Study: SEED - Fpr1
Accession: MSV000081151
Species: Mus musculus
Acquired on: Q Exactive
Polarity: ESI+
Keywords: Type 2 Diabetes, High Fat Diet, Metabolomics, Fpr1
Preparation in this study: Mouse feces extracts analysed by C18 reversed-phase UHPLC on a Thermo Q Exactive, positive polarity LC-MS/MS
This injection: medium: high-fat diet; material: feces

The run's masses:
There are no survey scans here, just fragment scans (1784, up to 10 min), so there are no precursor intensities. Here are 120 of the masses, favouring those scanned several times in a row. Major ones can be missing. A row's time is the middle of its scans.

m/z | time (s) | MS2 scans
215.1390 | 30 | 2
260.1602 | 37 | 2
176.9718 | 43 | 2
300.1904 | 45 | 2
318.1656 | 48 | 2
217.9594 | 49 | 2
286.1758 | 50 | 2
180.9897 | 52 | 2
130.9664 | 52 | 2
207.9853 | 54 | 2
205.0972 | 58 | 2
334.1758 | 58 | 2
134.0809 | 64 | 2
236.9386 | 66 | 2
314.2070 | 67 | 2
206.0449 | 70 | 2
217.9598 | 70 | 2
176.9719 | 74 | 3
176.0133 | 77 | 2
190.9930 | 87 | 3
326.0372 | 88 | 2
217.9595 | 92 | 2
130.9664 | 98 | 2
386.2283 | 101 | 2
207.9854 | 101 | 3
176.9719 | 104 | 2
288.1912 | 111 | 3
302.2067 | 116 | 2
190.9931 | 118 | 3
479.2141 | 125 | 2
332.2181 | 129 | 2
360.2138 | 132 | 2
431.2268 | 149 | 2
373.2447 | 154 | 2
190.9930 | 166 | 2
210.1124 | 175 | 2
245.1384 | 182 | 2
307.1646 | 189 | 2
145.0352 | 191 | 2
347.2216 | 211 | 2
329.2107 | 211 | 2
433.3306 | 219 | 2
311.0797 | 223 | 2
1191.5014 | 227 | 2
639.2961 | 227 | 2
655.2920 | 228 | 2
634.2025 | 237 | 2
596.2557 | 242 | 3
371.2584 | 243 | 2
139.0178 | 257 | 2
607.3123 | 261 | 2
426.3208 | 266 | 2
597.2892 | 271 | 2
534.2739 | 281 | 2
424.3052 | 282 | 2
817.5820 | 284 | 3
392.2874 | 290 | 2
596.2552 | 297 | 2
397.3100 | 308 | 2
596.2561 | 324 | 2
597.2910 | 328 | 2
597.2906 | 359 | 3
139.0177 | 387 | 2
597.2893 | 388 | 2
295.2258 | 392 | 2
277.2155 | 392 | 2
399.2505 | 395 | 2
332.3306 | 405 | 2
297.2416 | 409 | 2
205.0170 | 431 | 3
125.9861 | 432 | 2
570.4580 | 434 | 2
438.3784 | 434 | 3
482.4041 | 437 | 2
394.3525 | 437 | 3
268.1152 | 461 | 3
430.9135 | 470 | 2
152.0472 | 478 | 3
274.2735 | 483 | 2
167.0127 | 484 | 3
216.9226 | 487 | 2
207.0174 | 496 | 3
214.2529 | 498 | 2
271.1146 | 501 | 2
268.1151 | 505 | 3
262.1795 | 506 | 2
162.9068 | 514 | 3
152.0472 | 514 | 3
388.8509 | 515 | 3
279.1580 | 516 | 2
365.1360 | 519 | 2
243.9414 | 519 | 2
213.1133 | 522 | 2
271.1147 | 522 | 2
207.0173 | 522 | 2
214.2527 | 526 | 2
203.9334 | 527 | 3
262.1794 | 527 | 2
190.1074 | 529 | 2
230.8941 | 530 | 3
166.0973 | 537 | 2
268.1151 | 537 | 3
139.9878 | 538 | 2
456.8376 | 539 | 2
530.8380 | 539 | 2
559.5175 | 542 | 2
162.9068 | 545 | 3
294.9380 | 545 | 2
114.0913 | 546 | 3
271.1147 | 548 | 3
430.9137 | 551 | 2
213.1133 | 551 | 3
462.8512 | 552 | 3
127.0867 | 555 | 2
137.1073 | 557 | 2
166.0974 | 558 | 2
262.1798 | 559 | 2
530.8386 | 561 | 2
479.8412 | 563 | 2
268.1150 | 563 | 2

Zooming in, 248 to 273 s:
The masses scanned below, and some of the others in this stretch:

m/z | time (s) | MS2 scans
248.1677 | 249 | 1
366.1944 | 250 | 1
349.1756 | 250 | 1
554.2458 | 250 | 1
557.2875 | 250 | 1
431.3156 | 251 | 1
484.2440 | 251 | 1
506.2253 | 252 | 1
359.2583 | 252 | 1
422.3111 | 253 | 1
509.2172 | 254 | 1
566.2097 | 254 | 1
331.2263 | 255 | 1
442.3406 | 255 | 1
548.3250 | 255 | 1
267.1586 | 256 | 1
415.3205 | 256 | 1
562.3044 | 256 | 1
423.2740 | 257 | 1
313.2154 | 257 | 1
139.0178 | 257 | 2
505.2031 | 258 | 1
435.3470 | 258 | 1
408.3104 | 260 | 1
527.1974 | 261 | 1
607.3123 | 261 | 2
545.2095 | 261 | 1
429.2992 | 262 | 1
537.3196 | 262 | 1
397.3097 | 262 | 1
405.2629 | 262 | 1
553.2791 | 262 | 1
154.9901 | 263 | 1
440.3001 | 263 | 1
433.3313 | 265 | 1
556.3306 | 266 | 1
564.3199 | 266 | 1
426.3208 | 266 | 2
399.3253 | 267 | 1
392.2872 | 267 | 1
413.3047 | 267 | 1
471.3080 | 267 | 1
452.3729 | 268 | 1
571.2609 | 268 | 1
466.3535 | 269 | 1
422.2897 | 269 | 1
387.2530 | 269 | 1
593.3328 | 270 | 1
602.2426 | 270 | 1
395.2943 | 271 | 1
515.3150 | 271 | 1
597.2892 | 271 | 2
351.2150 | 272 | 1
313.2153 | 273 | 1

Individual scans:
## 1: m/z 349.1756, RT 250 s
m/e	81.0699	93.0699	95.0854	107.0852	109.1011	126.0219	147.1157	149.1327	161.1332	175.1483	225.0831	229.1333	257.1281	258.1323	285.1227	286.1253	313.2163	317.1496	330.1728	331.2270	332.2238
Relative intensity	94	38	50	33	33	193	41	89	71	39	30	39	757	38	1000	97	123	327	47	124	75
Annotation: Ion C18H25N2O5+, likely [M+H]+ of C18H24N2O5; structure open. Estimated probability 0.85.
Peak formulas, by exact mass:
  m/z 81.0699 C6H9+
  m/z 95.0854 C7H11+
  m/z 149.1327 C11H17+
  m/z 161.1332 C12H17+
  m/z 257.1281 C15H17N2O2+ (loss of C3H8O3)
  m/z 285.1227 C16H17N2O3+
  m/z 317.1496 C17H21N2O4+ (loss of CH4O)

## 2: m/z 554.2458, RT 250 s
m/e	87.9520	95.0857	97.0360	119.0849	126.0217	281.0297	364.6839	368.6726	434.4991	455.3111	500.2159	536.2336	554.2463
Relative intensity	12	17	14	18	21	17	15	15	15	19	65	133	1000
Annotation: Losses from the precursor: 3 H2O to 500.2159. By mass alone: 119.0849 C9H11+, 95.0857 C7H11+.

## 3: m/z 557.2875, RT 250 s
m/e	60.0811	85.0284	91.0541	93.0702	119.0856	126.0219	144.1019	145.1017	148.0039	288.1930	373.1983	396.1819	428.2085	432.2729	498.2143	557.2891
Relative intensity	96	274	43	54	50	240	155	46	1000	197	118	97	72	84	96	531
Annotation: Ion C25H46N2NaO8S+, likely [M+Na]+ of C25H46N2O8S; structure open. Another ion of the same compound would help confirm this. Estimated probability 0.71.
Peak formulas, by exact mass:
  m/z 60.0811 C3H10N+
  m/z 85.0284 C4H5O2+
  m/z 91.0541 C7H7+
  m/z 93.0702 C7H9+
  m/z 119.0856 C9H11+
  m/z 126.0219 C2H8NO3S+
  m/z 144.1019 C7H14NO2+
  m/z 145.1017 C11H13+
  m/z 288.1930 C16H27NNaO2+
  m/z 396.1819 C18H31NNaO5S+
  m/z 432.2729 C23H39NNaO5+
  m/z 498.2143 C22H37NNaO8S+ (loss of C3H9N)
  m/z 557.2891 C25H46N2NaO8S+ precursor

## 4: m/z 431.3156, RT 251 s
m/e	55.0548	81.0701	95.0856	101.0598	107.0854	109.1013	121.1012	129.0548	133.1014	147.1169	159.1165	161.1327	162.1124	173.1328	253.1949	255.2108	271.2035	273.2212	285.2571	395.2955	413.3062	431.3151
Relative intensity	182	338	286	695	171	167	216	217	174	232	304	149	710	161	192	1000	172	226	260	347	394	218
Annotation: The ion is C27H43O4+. Estimated probability 0.99. Likely class: Steroids and steroid derivatives.
Peak formulas, by exact mass:
  m/z 55.0548 C4H7+
  m/z 81.0701 C6H9+
  m/z 95.0856 C7H11+
  m/z 101.0598 C5H9O2+
  m/z 107.0854 C8H11+
  m/z 109.1013 C8H13+
  m/z 121.1012 C9H13+
  m/z 129.0548 C6H9O3+
  m/z 133.1014 C10H13+
  m/z 147.1169 C11H15+
  m/z 159.1165 C12H15+
  m/z 161.1327 C12H17+
  m/z 173.1328 C13H17+
  m/z 253.1949 C19H25+
  m/z 255.2108 C19H27+
  m/z 273.2212 C19H29O+
  m/z 285.2571 C21H33+
  m/z 395.2955 C27H39O2+ (loss of 2 H2O)
  m/z 413.3062 C27H41O3+ (loss of H2O)
  m/z 431.3151 C27H43O4+ precursor

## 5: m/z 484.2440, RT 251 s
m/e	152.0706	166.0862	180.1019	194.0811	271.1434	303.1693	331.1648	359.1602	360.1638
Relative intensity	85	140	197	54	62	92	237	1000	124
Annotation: Ion C26H34N3O6+, likely [M+H]+ of C26H33N3O6; structure open. Estimated probability 0.94. Likely class: Tetrapyrroles and derivatives.
Peak formulas, by exact mass:
  m/z 152.0706 C8H10NO2+
  m/z 166.0862 C9H12NO2+
  m/z 180.1019 C10H14NO2+
  m/z 194.0811 C10H12NO3+
  m/z 271.1434 C16H19N2O2+
  m/z 303.1693 C17H23N2O3+
  m/z 331.1648 C18H23N2O4+
  m/z 359.1602 C19H23N2O5+

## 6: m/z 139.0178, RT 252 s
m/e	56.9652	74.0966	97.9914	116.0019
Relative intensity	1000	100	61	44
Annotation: Likely inorganic or metal-containing ion. Estimated probability 0.80.

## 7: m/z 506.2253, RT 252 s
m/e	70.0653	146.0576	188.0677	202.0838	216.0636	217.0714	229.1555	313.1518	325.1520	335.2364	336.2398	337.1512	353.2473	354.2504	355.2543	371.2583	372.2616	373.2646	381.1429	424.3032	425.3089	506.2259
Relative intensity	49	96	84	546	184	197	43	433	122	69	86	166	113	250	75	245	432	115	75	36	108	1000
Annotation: Elutes with scan 5, and together they fit one molecule, C26H33N3O6, as [M+H]+ there and [M+Na]+ here. So this ion is probably C26H33N3NaO6+.
Peak formulas, by exact mass:
  m/z 70.0653 C4H8N+
  m/z 146.0576 C7H9NNaO+
  m/z 188.0677 C9H11NNaO2+
  m/z 202.0838 C10H13NNaO2+
  m/z 216.0636 C10H11NNaO3+
  m/z 217.0714 C9H13O6+
  m/z 313.1518 C16H22N2NaO3+
  m/z 325.1520 C17H22N2NaO3+
  m/z 335.2364 C24H31O+
  m/z 337.1512 C18H22N2NaO3+
  m/z 353.2473 C24H33O2+
  m/z 381.1429 C19H22N2NaO5+
  m/z 506.2259 C26H33N3NaO6+ precursor

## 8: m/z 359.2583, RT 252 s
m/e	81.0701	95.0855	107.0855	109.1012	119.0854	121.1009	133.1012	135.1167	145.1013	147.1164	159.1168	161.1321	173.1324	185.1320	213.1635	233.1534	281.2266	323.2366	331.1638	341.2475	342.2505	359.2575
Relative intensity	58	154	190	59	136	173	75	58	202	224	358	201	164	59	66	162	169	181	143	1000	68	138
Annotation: The ion is C23H35O3+. Estimated probability 0.99. Likely class: Steroids and steroid derivatives.
Candidates for C23H34O3 [M+H]+, with the chance of each:
  0.24 CC12CCC(O)CC1=CCC1C2CCC2(C)C(C3COC(=O)C3)CCC12
  0.07 CC12CCC(O)CC1CCC1C2CCC23CC4COC4C(=O)C2CCC13
  0.04 CC12CCC(O)CC1=CCC1C2CCC2(C)C(C3CCC(=O)O3)CCC12
  0.65 none of these
Peak formulas, by exact mass:
  m/z 81.0701 C6H9+
  m/z 95.0855 C7H11+
  m/z 107.0855 C8H11+
  m/z 109.1012 C8H13+
  m/z 119.0854 C9H11+
  m/z 121.1009 C9H13+
  m/z 133.1012 C10H13+
  m/z 135.1167 C10H15+
  m/z 145.1013 C11H13+
  m/z 147.1164 C11H15+
  m/z 159.1168 C12H15+
  m/z 161.1321 C12H17+
  m/z 173.1324 C13H17+
  m/z 185.1320 C14H17+
  m/z 213.1635 C16H21+
  m/z 233.1534 C15H21O2+
  m/z 281.2266 C21H29+ (loss of C2H6O3)
  m/z 323.2366 C23H31O+ (loss of 2 H2O)
  m/z 341.2475 C23H33O2+ (loss of H2O)
  m/z 359.2575 C23H35O3+ precursor

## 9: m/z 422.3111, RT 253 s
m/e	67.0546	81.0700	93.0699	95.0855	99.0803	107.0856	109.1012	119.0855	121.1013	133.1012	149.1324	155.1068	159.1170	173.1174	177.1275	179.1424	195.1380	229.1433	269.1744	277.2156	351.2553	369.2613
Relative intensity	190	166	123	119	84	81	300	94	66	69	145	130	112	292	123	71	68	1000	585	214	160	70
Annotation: A weak lead: MG 18:1;O3, C21H40O7, [M+NH4]+. Estimated probability 0.56.
Peak formulas, by exact mass:
  m/z 67.0546 C5H7+
  m/z 81.0700 C6H9+
  m/z 93.0699 C7H9+
  m/z 95.0855 C7H11+
  m/z 99.0803 C6H11O+
  m/z 107.0856 C8H11+
  m/z 109.1012 C8H13+
  m/z 119.0855 C9H11+
  m/z 121.1013 C9H13+
  m/z 133.1012 C10H13+
  m/z 149.1324 C11H17+
  m/z 155.1068 C9H15O2+
  m/z 159.1170 C12H15+
  m/z 173.1174 C9H17O3+
  m/z 177.1275 C12H17O+
  m/z 179.1424 C12H19O+
  m/z 195.1380 C12H19O2+
  m/z 229.1433 C12H21O4+
  m/z 277.2156 C18H29O2+

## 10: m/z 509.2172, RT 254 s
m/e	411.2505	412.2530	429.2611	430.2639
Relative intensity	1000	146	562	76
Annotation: Ion C24H38NaO8S+, likely [M+Na]+ of C24H38O8S; structure open. Estimated probability 0.99. Likely class: Steroids and steroid derivatives.
Candidates for C24H38O8S [M+Na]+, with the chance of each:
  0.13 CC(CCC(=O)O)C1CCC2C3C(O)CC4CC(OS(=O)(=O)O)CCC4(C)C3CC(=O)C12C (in silico)
  0.13 CC(CCC(=O)O)C1CCC2C3C(OS(=O)(=O)O)CC4CC(=O)CCC4(C)C3CC(O)C12C
  0.03 CC(CCC(=O)O)C1CCC2C3C(=O)CC4CC(O)CCC4(C)C3CC(OS(=O)(=O)O)C12C (in silico)
  0.71 none of these
Peak formulas, by exact mass:
  m/z 411.2505 C24H36NaO4+ (loss of H2O4S)
  m/z 429.2611 C24H38NaO5+ (loss of SO3)

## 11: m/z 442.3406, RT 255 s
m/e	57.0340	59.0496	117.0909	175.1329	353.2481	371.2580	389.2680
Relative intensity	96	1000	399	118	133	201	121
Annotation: By mass alone: 117.0909 C6H13O2+, 59.0496 C3H7O+, 57.0340 C3H5O+.

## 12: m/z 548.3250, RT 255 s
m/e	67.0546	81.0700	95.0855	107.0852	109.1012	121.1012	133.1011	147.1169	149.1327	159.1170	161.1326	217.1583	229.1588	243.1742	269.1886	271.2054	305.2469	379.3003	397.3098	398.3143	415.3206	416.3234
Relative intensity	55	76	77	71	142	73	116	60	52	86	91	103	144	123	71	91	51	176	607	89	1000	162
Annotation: Ion C27H50NO8S+, likely [M+NH4]+ of C27H46O8S; structure open.

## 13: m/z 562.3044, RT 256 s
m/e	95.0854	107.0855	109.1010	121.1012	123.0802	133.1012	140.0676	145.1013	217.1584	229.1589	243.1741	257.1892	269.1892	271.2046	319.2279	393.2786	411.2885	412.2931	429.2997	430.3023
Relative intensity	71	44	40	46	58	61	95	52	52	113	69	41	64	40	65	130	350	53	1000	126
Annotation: Ion C27H48NO9S+, likely [M+NH4]+ of C27H44O9S; structure open.

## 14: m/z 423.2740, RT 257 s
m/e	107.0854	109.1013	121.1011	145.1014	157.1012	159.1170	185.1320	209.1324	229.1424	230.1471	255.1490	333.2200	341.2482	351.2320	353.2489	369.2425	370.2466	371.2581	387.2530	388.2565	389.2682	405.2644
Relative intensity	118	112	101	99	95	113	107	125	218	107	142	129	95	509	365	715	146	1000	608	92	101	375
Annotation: The ion is C24H39O6+. Estimated probability 0.92. Likely class: Steroids and steroid derivatives.
Peak formulas, by exact mass:
  m/z 107.0854 C8H11+
  m/z 109.1013 C8H13+
  m/z 121.1011 C9H13+
  m/z 145.1014 C11H13+
  m/z 157.1012 C12H13+
  m/z 159.1170 C12H15+
  m/z 185.1320 C14H17+
  m/z 209.1324 C16H17+
  m/z 229.1424 C12H21O4+
  m/z 333.2200 C24H29O+
  m/z 341.2482 C23H33O2+
  m/z 351.2320 C24H31O2+
  m/z 369.2425 C24H33O3+ (loss of 3 H2O)
  m/z 387.2530 C24H35O4+ (loss of 2 H2O)
  m/z 405.2644 C24H37O5+ (loss of H2O)

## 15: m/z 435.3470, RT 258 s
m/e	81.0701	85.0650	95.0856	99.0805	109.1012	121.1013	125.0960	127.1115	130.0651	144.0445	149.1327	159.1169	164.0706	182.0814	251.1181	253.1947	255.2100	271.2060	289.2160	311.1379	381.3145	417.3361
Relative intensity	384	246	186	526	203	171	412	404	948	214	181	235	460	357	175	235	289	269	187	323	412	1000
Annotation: Tentative composition C27H47O4+. Estimated probability 0.80.
Candidates for C27H46O4 [M+H]+, with the chance of each:
  0.13 CC(CO)CCC(O)C(C)C1C(O)CC2C3CC=C4CC(O)CCC4(C)C3CCC21C
  0.08 CCOC1(OC2CCC3C4CCC5CC(O)CCC5(CO)C4CCC23C)CCCCC1
  0.08 28-norteasterone, CC(C)CC(O)C(O)C(C)C1CCC2C3CC(=O)C4CC(O)CCC4(C)C3CCC12C
  0.71 none of these
Peak formulas, by exact mass:
  m/z 81.0701 C6H9+
  m/z 85.0650 C5H9O+
  m/z 95.0856 C7H11+
  m/z 99.0805 C6H11O+
  m/z 109.1012 C8H13+
  m/z 121.1013 C9H13+
  m/z 125.0960 C8H13O+
  m/z 127.1115 C8H15O+
  m/z 149.1327 C11H17+
  m/z 159.1169 C12H15+
  m/z 289.2160 C19H29O2+
  m/z 381.3145 C27H41O+ (loss of 3 H2O)
  m/z 417.3361 C27H45O3+ (loss of H2O)

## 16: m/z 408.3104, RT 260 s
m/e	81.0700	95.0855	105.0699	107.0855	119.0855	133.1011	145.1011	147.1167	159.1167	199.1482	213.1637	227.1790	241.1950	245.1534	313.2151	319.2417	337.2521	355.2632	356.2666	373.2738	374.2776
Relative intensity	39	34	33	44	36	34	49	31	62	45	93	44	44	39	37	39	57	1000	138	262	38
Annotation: Tentatively 7alpha-hydroxy-3-oxo-5beta-cholan-24-oate, CC(CCC(=O)O)C1CCC2C3C(O)CC4CC(=O)CCC4(C)C3CCC12C or a related isomer (C24H38O4, [M+NH4]+). Estimated probability 0.69. Likely class: Steroids and steroid derivatives.
Peak formulas, by exact mass:
  m/z 107.0855 C8H11+
  m/z 145.1011 C11H13+
  m/z 159.1167 C12H15+
  m/z 199.1482 C15H19+
  m/z 213.1637 C16H21+
  m/z 337.2521 C24H33O+
  m/z 355.2632 C24H35O2+ (loss of 2 H2O + NH3)
  m/z 373.2738 C24H37O3+ (loss of H2O + NH3)

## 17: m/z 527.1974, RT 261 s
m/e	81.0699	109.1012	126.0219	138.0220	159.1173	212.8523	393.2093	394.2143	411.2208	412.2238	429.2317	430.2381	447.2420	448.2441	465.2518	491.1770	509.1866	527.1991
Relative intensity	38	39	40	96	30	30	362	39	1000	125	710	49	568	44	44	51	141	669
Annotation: Losses from the precursor: H2O to 509.1866, SO3 to 447.2420. Tentative formulas, best first: C25H36ClN2O6S+ 0.08.

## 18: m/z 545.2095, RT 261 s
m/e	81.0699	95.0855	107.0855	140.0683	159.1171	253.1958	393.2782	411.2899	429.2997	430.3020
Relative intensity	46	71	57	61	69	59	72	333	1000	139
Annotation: By mass alone: 159.1171 C12H15+, 107.0855 C8H11+, 95.0855 C7H11+.

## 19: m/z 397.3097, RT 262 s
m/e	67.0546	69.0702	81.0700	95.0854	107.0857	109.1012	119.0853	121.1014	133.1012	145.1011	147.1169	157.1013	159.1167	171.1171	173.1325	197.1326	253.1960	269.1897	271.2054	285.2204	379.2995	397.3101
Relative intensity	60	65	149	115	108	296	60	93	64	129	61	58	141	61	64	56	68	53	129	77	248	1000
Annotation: The ion is C27H41O2+. Estimated probability 1.00. Likely class: Steroids and steroid derivatives.
Peak formulas, by exact mass:
  m/z 67.0546 C5H7+
  m/z 69.0702 C5H9+
  m/z 81.0700 C6H9+
  m/z 95.0854 C7H11+
  m/z 107.0857 C8H11+
  m/z 109.1012 C8H13+
  m/z 119.0853 C9H11+
  m/z 121.1014 C9H13+
  m/z 133.1012 C10H13+
  m/z 145.1011 C11H13+
  m/z 147.1169 C11H15+
  m/z 157.1013 C12H13+
  m/z 159.1167 C12H15+
  m/z 171.1171 C13H15+
  m/z 173.1325 C13H17+
  m/z 197.1326 C15H17+
  m/z 253.1960 C19H25+
  m/z 269.1897 C19H25O+
  m/z 271.2054 C19H27O+
  m/z 285.2204 C20H29O+
  m/z 379.2995 C27H39O+ (loss of H2O)
  m/z 397.3101 C27H41O2+ precursor

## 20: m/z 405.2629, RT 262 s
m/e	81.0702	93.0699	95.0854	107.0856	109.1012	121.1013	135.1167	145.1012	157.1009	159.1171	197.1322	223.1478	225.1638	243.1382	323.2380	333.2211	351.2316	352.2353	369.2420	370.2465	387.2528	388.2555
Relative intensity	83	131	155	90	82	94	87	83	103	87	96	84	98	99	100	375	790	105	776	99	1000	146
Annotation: The ion is C24H37O5+. Estimated probability 1.00. Likely class: Steroids and steroid derivatives. Possibly formed in the source.
Peak formulas, by exact mass:
  m/z 81.0702 C6H9+
  m/z 93.0699 C7H9+
  m/z 95.0854 C7H11+
  m/z 107.0856 C8H11+
  m/z 109.1012 C8H13+
  m/z 121.1013 C9H13+
  m/z 135.1167 C10H15+
  m/z 145.1012 C11H13+
  m/z 157.1009 C12H13+
  m/z 159.1171 C12H15+
  m/z 197.1322 C15H17+
  m/z 225.1638 C17H21+
  m/z 243.1382 C16H19O2+
  m/z 323.2380 C23H31O+
  m/z 333.2211 C24H29O+
  m/z 351.2316 C24H31O2+ (loss of 3 H2O)
  m/z 369.2420 C24H33O3+ (loss of 2 H2O)
  m/z 387.2528 C24H35O4+ (loss of H2O)

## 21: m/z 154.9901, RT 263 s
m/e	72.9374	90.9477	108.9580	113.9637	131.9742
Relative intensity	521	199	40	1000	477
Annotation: Likely inorganic or metal-containing ion. Estimated probability 0.80.

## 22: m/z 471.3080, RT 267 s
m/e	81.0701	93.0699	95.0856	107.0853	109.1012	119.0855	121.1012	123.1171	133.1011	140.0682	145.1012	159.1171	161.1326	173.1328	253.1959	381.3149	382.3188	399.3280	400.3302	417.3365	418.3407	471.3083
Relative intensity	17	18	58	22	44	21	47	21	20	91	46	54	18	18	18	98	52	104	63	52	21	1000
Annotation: Tentative composition C27H44NaO5+. Estimated probability 0.69.
Candidates for C27H44O5 [M+Na]+, with the chance of each:
  0.14 CC(=CCCC(C)C1CCC2C3C(O)CC4CC(O)CCC4(C)C3CC(O)C12C)C(=O)O
  0.06 2-Deoxyecdysone, CC(C(O)CCC(C)(C)O)C1CCC2(O)C3=CC(=O)C4CC(O)CCC4(C)C3CCC12C
  0.80 none of these
Peak formulas, by exact mass:
  m/z 81.0701 C6H9+
  m/z 93.0699 C7H9+
  m/z 95.0856 C7H11+
  m/z 107.0853 C8H11+
  m/z 109.1012 C8H13+
  m/z 119.0855 C9H11+
  m/z 121.1012 C9H13+
  m/z 123.1171 C9H15+
  m/z 133.1011 C10H13+
  m/z 145.1012 C11H13+
  m/z 159.1171 C12H15+
  m/z 161.1326 C12H17+
  m/z 173.1328 C13H17+
  m/z 253.1959 C19H25+
  m/z 471.3083 C27H44NaO5+ precursor

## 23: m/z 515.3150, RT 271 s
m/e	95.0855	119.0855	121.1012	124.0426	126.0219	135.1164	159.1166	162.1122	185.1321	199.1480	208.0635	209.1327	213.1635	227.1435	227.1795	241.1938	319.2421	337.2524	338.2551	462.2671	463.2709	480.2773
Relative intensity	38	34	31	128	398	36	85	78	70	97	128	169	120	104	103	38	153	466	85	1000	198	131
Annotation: Tentative composition C26H47N2O6S+. Estimated probability 0.79. Likely class: Steroids and steroid derivatives.
Peak formulas, by exact mass:
  m/z 124.0426 C3H10NO2S+
  m/z 126.0219 C2H8NO3S+
  m/z 159.1166 C12H15+
  m/z 162.1122 C7H16NO3+
  m/z 185.1321 C14H17+
  m/z 199.1480 C15H19+
  m/z 208.0635 C7H14NO4S+
  m/z 213.1635 C16H21+
  m/z 227.1435 C16H19O+
  m/z 227.1795 C17H23+
  m/z 462.2671 C26H40NO4S+ (loss of 2 H2O + NH3)
  m/z 480.2773 C26H42NO5S+ (loss of H2O + NH3)

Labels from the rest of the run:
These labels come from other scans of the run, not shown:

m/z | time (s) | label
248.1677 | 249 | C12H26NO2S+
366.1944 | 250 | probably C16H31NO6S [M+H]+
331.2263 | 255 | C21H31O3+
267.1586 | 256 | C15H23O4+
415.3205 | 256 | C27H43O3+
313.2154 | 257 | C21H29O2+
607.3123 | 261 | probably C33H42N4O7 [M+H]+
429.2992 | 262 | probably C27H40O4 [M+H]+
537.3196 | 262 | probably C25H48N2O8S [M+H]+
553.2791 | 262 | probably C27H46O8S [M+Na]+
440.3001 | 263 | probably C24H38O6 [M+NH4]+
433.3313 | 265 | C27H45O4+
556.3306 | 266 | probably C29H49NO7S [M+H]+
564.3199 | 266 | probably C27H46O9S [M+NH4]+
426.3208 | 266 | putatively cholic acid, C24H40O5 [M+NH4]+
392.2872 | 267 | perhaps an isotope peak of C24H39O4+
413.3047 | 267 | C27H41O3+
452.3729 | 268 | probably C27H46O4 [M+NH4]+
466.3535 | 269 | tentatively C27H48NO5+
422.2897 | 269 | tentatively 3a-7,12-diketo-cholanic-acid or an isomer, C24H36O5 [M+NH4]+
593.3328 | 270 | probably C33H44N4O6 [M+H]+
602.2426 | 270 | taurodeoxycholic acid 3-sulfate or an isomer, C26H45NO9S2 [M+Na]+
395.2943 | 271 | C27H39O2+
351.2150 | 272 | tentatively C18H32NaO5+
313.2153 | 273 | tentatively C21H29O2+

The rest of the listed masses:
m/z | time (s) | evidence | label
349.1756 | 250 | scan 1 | probably C18H24N2O5 [M+H]+
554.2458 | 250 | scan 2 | not assigned
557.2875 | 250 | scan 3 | probably C25H46N2O8S [M+Na]+
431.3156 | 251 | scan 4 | C27H43O4+
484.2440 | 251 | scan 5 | probably C26H33N3O6 [M+H]+
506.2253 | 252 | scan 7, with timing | probably [M+Na]+ of the molecule that gives 484.2440 (C26H33N3O6)
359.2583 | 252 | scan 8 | C23H35O3+
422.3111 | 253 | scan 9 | tentatively MG 18:1;O3, C21H40O7 [M+NH4]+
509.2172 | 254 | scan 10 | probably C24H38O8S [M+Na]+
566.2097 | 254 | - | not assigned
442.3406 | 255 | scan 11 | not assigned
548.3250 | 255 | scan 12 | probably C27H46O8S [M+NH4]+
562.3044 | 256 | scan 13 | probably C27H44O9S [M+NH4]+
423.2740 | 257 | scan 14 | C24H39O6+
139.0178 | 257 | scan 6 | probably an inorganic or metal-containing ion
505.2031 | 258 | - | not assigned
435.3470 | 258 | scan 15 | tentatively C27H47O4+
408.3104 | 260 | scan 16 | tentatively 7alpha-hydroxy-3-oxo-5beta-cholan-24-oate or an isomer, C24H38O4 [M+NH4]+
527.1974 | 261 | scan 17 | not assigned
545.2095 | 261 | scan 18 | not assigned
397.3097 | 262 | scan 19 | C27H41O2+
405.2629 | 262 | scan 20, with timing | probably [M+H-H2O]+ of the molecule that gives 440.3001 (C24H38O6)
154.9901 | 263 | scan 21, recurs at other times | probably an inorganic or metal-containing ion (perhaps background, or a peak's tail)
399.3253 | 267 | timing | probably [M+H-2H2O]+ of the molecule that gives 452.3729 (C27H46O4)
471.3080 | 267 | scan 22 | tentatively C27H44NaO5+
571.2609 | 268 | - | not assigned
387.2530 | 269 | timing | probably [M+H-H2O]+ of the molecule that gives 422.2897 (tentatively 3a-7,12-diketo-cholanic-acid or an isomer)
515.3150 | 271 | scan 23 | tentatively C26H47N2O6S+
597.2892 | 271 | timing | probably [M+NH4]+ of the molecule that gives 602.2426 (taurodeoxycholic acid 3-sulfate or an isomer)

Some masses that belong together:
- At 251 s, 2 masses probably come from one molecule, C26H33N3O6: 484.2440 [M+H]+ and 506.2253 [M+Na]+.
- At 263 s, 2 masses probably come from one molecule, C24H38O6: 440.3001 [M+NH4]+ and 405.2629 [M+H-H2O]+.
- At 268 s, 2 masses probably come from one molecule, C27H46O4: 452.3729 [M+NH4]+ and 399.3253 [M+H-2H2O]+.
- At 269 s, 2 masses probably come from one molecule, tentatively 3a-7,12-diketo-cholanic-acid or an isomer (C24H36O5): 422.2897 [M+NH4]+ and 387.2530 [M+H-H2O]+.
- At 270 s, 2 masses probably come from one molecule, taurodeoxycholic acid 3-sulfate or an isomer (C26H45NO9S2): 602.2426 [M+Na]+ and 597.2892 [M+NH4]+.